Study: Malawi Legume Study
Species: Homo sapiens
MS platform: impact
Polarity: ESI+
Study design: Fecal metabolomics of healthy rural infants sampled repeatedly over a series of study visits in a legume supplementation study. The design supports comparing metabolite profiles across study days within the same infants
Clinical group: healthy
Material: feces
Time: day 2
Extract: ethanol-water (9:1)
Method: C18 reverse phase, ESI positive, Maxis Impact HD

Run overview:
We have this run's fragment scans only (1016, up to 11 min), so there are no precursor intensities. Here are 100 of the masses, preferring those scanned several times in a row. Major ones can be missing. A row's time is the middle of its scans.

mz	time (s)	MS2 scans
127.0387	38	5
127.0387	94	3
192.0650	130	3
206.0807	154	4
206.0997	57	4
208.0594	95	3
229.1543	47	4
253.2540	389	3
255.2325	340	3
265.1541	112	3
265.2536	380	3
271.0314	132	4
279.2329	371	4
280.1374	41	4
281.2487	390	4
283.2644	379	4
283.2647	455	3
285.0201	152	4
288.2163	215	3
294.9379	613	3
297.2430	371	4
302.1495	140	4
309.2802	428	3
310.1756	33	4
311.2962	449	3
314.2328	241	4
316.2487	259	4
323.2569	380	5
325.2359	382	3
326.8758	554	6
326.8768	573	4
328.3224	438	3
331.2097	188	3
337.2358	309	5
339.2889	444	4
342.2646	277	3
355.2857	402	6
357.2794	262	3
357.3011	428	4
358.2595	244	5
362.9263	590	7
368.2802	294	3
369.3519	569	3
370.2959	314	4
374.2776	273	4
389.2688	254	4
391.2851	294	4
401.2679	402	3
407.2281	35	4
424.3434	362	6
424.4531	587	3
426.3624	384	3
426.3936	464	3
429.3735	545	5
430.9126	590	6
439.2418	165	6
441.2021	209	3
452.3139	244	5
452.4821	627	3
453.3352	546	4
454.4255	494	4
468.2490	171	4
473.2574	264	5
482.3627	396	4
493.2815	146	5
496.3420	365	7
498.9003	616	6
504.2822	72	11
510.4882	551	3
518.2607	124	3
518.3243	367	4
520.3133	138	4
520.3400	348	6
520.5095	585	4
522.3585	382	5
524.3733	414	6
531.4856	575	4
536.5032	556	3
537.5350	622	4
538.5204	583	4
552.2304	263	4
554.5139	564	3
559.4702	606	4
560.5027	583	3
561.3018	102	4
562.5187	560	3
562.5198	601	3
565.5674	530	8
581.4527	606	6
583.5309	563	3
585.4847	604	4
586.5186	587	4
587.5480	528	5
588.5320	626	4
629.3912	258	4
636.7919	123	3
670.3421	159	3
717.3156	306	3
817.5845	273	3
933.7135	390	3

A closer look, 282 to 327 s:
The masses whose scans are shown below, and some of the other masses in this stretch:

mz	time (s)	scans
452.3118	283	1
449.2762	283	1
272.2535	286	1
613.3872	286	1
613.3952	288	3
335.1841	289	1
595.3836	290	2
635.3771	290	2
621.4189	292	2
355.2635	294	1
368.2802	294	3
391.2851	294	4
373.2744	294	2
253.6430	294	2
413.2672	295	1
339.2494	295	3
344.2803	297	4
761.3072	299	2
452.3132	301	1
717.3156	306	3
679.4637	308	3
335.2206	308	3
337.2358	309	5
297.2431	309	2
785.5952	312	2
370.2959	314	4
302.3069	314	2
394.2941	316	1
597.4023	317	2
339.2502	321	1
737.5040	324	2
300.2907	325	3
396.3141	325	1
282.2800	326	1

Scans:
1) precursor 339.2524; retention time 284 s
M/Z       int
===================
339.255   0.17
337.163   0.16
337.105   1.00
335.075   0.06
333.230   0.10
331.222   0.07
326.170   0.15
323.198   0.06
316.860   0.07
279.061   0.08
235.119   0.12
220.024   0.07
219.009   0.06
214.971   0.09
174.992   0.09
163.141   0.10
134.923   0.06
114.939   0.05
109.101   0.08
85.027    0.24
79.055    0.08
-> Tentative composition C18H36NaO4+. A better scan would help confirm this. Much of the strong signal is not assigned to this ion.

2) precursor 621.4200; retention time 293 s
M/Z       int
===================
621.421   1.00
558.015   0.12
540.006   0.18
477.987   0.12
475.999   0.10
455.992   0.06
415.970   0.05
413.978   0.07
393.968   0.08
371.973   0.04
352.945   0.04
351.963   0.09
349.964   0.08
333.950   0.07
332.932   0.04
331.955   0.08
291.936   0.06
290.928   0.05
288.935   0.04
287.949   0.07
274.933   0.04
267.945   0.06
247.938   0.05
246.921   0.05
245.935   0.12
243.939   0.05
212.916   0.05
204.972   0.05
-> Ion formula C30H62NaO11+; adduct and structure open. This ion alone may not settle the call.

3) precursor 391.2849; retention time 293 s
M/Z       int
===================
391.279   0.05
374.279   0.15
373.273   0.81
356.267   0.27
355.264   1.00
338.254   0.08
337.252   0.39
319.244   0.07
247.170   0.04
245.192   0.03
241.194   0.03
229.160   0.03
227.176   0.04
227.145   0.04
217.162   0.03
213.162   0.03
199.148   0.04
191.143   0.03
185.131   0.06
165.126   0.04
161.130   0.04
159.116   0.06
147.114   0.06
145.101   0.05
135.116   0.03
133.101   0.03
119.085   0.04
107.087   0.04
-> [M+H]+ of C24H38O4; best candidate, uncertain: 12-Ketolithocholic acid, CC(CCC(=O)O)C1CCC2C3CCC4CC(O)CCC4(C)C3CC(=O)C12C. (p = 0.58). Class: Steroids and steroid derivatives.
Peaks:
119.085 = C9H11+
145.101 = C11H13+
159.116 = C12H15+
185.131 = C14H17+
199.148 = C15H19+
319.244 = C24H31+
337.252 = C24H33O+ (3 H2O lost)
355.264 = C24H35O2+ (2 H2O lost)
373.273 = C24H37O3+ (H2O lost)
391.279 = C24H39O4+ precursor
Structure candidates for C24H38O4 [M+H]+, most likely first:
12-Ketolithocholic acid, CC(CCC(=O)O)C1CCC2C3CCC4CC(O)CCC4(C)C3CC(=O)C12C, p=0.58
CC(CCC(=O)O)C1CCC2C3CCC4CCCCC4(C)C3C(=O)C(O)C12C, p=0.07
3beta-Hydroxy-11-oxo-5beta-cholan-24-oic Acid, CC(CCC(=O)O)C1CCC2C3CCC4CC(O)CCC4(C)C3C(=O)CC12C, p=0.04
3a,7k-chenodeoxy-cholic-acid, CC(CCC(=O)O)C1CCC2C3C(=O)CC4CC(O)CCC4(C)C3CCC12C, p=0.04
7beta-Hydroxy-12-oxo-5beta-cholan-24-oic Acid, CC(CCC(=O)O)C1CCC2C3C(O)CC4CCCCC4(C)C3CC(=O)C12C, p=0.04
none of these, p=0.23

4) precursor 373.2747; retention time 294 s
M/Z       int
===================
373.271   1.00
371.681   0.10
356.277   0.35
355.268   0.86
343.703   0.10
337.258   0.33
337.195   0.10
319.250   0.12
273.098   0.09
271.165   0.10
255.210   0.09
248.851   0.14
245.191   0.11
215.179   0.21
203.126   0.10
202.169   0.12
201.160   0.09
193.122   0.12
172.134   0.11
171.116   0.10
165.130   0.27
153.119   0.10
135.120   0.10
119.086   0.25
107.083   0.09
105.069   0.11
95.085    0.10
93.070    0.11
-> Comes out with scan 3, and the two masses fit one molecule, C24H38O4, as [M+H]+ there and [M+H-H2O]+ here. The ion is then C24H37O3+.

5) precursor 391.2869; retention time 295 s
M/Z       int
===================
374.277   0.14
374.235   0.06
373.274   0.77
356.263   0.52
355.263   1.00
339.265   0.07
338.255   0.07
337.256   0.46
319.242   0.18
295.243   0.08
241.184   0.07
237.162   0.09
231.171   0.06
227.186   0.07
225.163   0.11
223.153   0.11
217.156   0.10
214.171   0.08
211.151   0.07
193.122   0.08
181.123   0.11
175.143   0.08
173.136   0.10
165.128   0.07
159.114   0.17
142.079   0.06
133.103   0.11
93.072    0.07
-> Ion formula C24H39O4+; adduct and structure open. A better scan would help confirm this. (p = 0.98).
Peaks:
165.128 = C11H17O+
181.123 = C11H17O2+
193.122 = C12H17O2+
295.243 = C22H31+
319.242 = C24H31+
355.263 = C24H35O2+ (2 H2O lost)
373.274 = C24H37O3+ (H2O lost)

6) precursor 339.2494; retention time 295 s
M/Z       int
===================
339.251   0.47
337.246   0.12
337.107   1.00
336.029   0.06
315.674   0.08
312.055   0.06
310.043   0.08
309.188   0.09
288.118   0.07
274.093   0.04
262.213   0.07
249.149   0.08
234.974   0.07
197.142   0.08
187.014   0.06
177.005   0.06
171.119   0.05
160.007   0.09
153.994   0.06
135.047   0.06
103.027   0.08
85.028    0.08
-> Tentative composition C18H36NaO4+. A better scan would help confirm this. Much of the strong signal is not assigned to this ion.

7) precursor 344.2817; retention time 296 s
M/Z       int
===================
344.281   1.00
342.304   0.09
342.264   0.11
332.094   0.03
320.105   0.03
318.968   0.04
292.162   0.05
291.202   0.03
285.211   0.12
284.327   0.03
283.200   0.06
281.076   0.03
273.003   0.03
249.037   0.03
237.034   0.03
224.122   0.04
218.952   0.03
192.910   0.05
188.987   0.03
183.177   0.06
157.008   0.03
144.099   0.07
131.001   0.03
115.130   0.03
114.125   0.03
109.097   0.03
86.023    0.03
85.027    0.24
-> Tentative composition C19H38NO4+.

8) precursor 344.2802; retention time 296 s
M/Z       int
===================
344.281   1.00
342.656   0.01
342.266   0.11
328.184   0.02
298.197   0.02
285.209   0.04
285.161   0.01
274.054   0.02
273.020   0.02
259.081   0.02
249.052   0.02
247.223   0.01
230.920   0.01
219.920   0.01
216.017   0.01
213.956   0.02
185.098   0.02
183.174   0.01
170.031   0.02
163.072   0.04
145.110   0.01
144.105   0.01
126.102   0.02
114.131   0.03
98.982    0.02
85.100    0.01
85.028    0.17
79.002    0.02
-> Tentative composition C19H38NO4+.

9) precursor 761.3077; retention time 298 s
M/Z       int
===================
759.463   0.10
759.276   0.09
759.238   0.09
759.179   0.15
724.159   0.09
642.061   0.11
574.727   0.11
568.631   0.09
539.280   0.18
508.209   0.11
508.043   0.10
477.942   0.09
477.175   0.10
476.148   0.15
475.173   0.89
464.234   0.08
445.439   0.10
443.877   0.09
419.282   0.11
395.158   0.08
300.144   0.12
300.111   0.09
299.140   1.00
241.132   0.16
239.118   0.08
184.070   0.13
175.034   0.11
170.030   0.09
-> Tentative composition C39H45N4O12+. A better scan would help confirm this. (p = 0.86).
Peaks:
170.030 = C3H8NO7+
175.034 = C5H7N2O5+
184.070 = C7H10N3O3+
239.118 = C15H15N2O+
241.132 = C15H17N2O+
299.140 = C17H19N2O3+
300.111 = C19H14N3O+
464.234 = C30H30N3O2+
Structure candidates for C39H44N4O12 [M+H]+, most likely first:
Bilirubin glucuronide, C=CC1=C(C)C(=Cc2[nH]c(Cc3[nH]c(C=C4NC(=O)C(C)=C4C=C)c(C)c3CCC(=O)O)c(CCC(=O)OC3OC(C(=O)O)C(O)C(O)C3O)c2C)NC1=O, p=0.19
mono(glucosyluronic acid)bilirubin, C=CC1=C(C)C(=Cc2[nH]c(Cc3[nH]c(C=C4NC(=O)C(C)=C4C=C)c(C)c3CCC(=O)OC3OC(C(=O)O)C(O)C(O)C3O)c(CCC(=O)O)c2C)NC1=O, p=0.11
C=CC1=C(C)C(=Cc2[nH]c(Cc3[nH]c(C=C4NC(=O)C(C)=C4C=C)c(C)c3CCC(=O)O)c(CCC(=O)OC3C(O)OC(C(=O)O)C(O)C3O)c2C)NC1=O, p=0.05
C=CC1=C(C)C(=Cc2[nH]c(Cc3[nH]c(C=C4NC(=O)C(C)=C4C=C)c(C)c3CCC(=O)OC3C(O)C(O)OC(C(=O)O)C3O)c(CCC(=O)O)c2C)NC1=O, p=0.03
none of these, p=0.62

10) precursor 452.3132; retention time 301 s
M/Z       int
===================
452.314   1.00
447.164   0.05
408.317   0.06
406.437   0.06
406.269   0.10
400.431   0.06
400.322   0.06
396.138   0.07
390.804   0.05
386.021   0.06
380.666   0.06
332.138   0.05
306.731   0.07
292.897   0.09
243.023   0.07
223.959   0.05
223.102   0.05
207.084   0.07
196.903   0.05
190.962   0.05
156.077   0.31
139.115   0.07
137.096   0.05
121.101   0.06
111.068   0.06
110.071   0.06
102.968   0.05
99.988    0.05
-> Tentative composition C24H42N3O5+. This spectrum alone may not be enough to confirm it.

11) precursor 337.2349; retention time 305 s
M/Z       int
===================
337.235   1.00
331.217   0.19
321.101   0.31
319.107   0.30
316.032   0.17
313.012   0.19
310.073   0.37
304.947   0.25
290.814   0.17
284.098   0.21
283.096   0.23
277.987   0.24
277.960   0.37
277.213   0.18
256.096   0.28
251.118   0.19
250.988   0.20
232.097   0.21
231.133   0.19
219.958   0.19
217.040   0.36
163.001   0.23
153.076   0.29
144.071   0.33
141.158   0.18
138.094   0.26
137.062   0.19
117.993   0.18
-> Tentative composition C20H33O4+. A better scan would help confirm this.

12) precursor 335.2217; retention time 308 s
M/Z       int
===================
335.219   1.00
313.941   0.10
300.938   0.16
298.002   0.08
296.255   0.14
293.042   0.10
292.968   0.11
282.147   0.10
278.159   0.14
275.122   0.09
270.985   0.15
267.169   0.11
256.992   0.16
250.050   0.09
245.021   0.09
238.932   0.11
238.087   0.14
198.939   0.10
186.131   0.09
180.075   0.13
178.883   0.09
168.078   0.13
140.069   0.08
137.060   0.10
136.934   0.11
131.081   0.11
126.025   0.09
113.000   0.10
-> Tentative composition C18H32NaO4+. A better scan would help confirm this. Much of the strong signal is not assigned to this ion.

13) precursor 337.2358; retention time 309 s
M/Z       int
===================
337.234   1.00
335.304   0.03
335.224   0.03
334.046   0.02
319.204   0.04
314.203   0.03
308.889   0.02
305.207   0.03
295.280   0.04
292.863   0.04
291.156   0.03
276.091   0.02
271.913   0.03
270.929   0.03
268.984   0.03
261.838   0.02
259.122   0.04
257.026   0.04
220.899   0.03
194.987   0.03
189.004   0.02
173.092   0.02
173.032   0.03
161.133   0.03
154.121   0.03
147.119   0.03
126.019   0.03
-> Tentative composition C20H33O4+. A better scan would help confirm this.

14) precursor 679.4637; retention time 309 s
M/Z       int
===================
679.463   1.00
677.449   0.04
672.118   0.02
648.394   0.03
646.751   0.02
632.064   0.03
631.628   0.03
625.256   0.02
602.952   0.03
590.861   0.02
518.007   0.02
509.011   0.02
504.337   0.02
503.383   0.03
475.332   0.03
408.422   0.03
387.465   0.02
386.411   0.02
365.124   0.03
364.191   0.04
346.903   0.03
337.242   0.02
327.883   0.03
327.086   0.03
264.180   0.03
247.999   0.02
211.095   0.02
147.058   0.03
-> Tentative composition C33H68NaO12+. This ion alone may not settle the call.

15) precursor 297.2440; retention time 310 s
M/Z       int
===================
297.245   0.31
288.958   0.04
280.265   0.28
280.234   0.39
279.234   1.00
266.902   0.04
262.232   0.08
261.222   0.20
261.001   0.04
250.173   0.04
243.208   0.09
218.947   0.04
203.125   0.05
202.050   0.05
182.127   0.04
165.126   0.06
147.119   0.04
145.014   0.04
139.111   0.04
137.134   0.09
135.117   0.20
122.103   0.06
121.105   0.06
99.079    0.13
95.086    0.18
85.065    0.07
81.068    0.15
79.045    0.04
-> Ion C18H33O3+, likely [M+H]+ of C18H32O3; structure open. (p = 0.74).
Peaks:
85.065 = C5H9O+
95.086 = C7H11+
135.117 = C10H15+
139.111 = C9H15O+
165.126 = C11H17O+
261.222 = C18H29O+ (2 H2O lost)
279.234 = C18H31O2+ (H2O lost)
297.245 = C18H33O3+ precursor

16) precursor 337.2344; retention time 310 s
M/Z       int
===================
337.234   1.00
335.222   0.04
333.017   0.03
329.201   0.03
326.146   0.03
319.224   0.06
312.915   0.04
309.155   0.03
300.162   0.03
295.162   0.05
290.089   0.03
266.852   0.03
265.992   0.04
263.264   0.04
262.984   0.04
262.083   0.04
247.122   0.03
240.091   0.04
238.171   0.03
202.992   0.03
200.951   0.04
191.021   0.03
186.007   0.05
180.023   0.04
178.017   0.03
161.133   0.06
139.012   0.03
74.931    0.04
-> Tentative composition C18H34NaO4+. This ion alone may not settle the call.

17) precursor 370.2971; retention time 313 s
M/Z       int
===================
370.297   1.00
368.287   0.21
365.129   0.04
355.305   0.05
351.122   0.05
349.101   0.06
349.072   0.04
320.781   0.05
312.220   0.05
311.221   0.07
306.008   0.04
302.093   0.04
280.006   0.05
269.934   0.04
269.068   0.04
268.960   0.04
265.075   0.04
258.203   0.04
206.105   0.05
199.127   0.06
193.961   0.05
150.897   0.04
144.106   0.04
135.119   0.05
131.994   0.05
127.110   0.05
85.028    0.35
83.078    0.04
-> Tentative composition C21H40NO4+.

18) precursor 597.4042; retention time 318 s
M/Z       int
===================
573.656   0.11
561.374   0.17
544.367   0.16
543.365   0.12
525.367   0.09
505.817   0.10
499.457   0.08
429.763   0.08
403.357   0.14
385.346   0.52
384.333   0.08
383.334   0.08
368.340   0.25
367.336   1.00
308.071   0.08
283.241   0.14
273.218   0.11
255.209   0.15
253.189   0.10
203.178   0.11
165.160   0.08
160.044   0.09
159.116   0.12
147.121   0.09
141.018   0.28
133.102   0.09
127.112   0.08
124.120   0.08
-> Ion formula C33H57O9+; adduct and structure open. A better scan would help confirm this. (p = 0.90).
Peaks:
127.112 = C8H15O+
133.102 = C10H13+
141.018 = C6H5O4+
159.116 = C12H15+
203.178 = C15H23+
255.209 = C19H27+
283.241 = C21H31+
367.336 = C27H43+
383.334 = C27H43O+
385.346 = C27H45O+
403.357 = C27H47O2+
543.365 = C33H51O6+ (3 H2O lost)
561.374 = C33H53O7+ (2 H2O lost)

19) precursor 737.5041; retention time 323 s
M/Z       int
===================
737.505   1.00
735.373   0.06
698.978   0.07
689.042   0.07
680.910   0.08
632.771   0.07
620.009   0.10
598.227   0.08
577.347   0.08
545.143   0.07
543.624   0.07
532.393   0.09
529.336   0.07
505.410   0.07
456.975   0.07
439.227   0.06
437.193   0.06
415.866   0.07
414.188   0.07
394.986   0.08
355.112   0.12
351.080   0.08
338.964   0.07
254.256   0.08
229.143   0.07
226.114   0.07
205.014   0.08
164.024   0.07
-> Tentative composition C36H74NaO13+. This ion alone may not settle the call.

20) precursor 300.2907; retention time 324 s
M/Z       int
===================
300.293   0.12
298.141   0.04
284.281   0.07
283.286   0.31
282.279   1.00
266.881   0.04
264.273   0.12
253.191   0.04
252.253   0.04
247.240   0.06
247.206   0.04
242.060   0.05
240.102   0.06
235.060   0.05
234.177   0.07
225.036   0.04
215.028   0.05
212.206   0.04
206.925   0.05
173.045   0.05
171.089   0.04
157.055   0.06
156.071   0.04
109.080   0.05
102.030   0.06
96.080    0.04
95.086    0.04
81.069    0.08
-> Ion C18H38NO2+, likely [M+H]+ of C18H37NO2; structure open. (p = 0.81).
Peaks:
81.069 = C6H9+
95.086 = C7H11+
96.080 = C6H10N+
247.240 = C18H31+ (2 H2O + NH3 lost)
282.279 = C18H36NO+ (H2O lost)

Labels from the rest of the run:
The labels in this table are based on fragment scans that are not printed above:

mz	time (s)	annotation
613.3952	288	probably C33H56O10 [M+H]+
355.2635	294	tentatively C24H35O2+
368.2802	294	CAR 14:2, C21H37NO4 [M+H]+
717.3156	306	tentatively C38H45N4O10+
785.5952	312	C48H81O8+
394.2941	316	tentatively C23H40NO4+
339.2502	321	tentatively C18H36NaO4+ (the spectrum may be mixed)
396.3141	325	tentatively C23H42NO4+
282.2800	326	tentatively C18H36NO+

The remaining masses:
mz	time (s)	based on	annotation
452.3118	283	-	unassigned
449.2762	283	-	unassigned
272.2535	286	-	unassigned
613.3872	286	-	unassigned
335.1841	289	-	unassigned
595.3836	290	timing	probably [M+H-H2O]+ of the molecule that gives 613.3952 (C33H56O10)
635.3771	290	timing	probably [M+Na]+ of the molecule that gives 613.3952 (C33H56O10)
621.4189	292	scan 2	probably C30H62NaO11+
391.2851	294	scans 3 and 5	tentatively 12-Ketolithocholic acid, C24H38O4 [M+H]+
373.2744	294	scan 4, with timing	probably [M+H-H2O]+ of the molecule that gives 391.2851 (tentatively 12-Ketolithocholic acid)
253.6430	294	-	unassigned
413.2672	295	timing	probably [M+Na]+ of the molecule that gives 391.2851 (tentatively 12-Ketolithocholic acid)
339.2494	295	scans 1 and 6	tentatively C18H36NaO4+ (the spectrum may be mixed)
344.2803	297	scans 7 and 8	tentatively C19H38NO4+
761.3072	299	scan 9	tentatively C39H45N4O12+
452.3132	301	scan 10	tentatively C24H42N3O5+
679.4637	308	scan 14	tentatively C33H68NaO12+
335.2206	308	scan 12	tentatively C18H32NaO4+ (the spectrum may be mixed)
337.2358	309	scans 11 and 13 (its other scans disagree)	tentatively C20H33O4+
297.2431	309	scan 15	probably C18H32O3 [M+H]+
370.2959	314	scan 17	tentatively C21H40NO4+
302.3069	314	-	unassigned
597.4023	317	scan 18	probably C33H57O9+
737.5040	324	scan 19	tentatively C36H74NaO13+
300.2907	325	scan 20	probably C18H37NO2 [M+H]+

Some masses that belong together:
- At 288 s, 3 masses probably come from one molecule, C33H56O10: 613.3952 [M+H]+, 635.3771 [M+Na]+ and 595.3836 [M+H-H2O]+.
- At 294 s, 3 masses probably come from one molecule, tentatively 12-Ketolithocholic acid (C24H38O4): 391.2851 [M+H]+, 413.2672 [M+Na]+ and 373.2744 [M+H-H2O]+.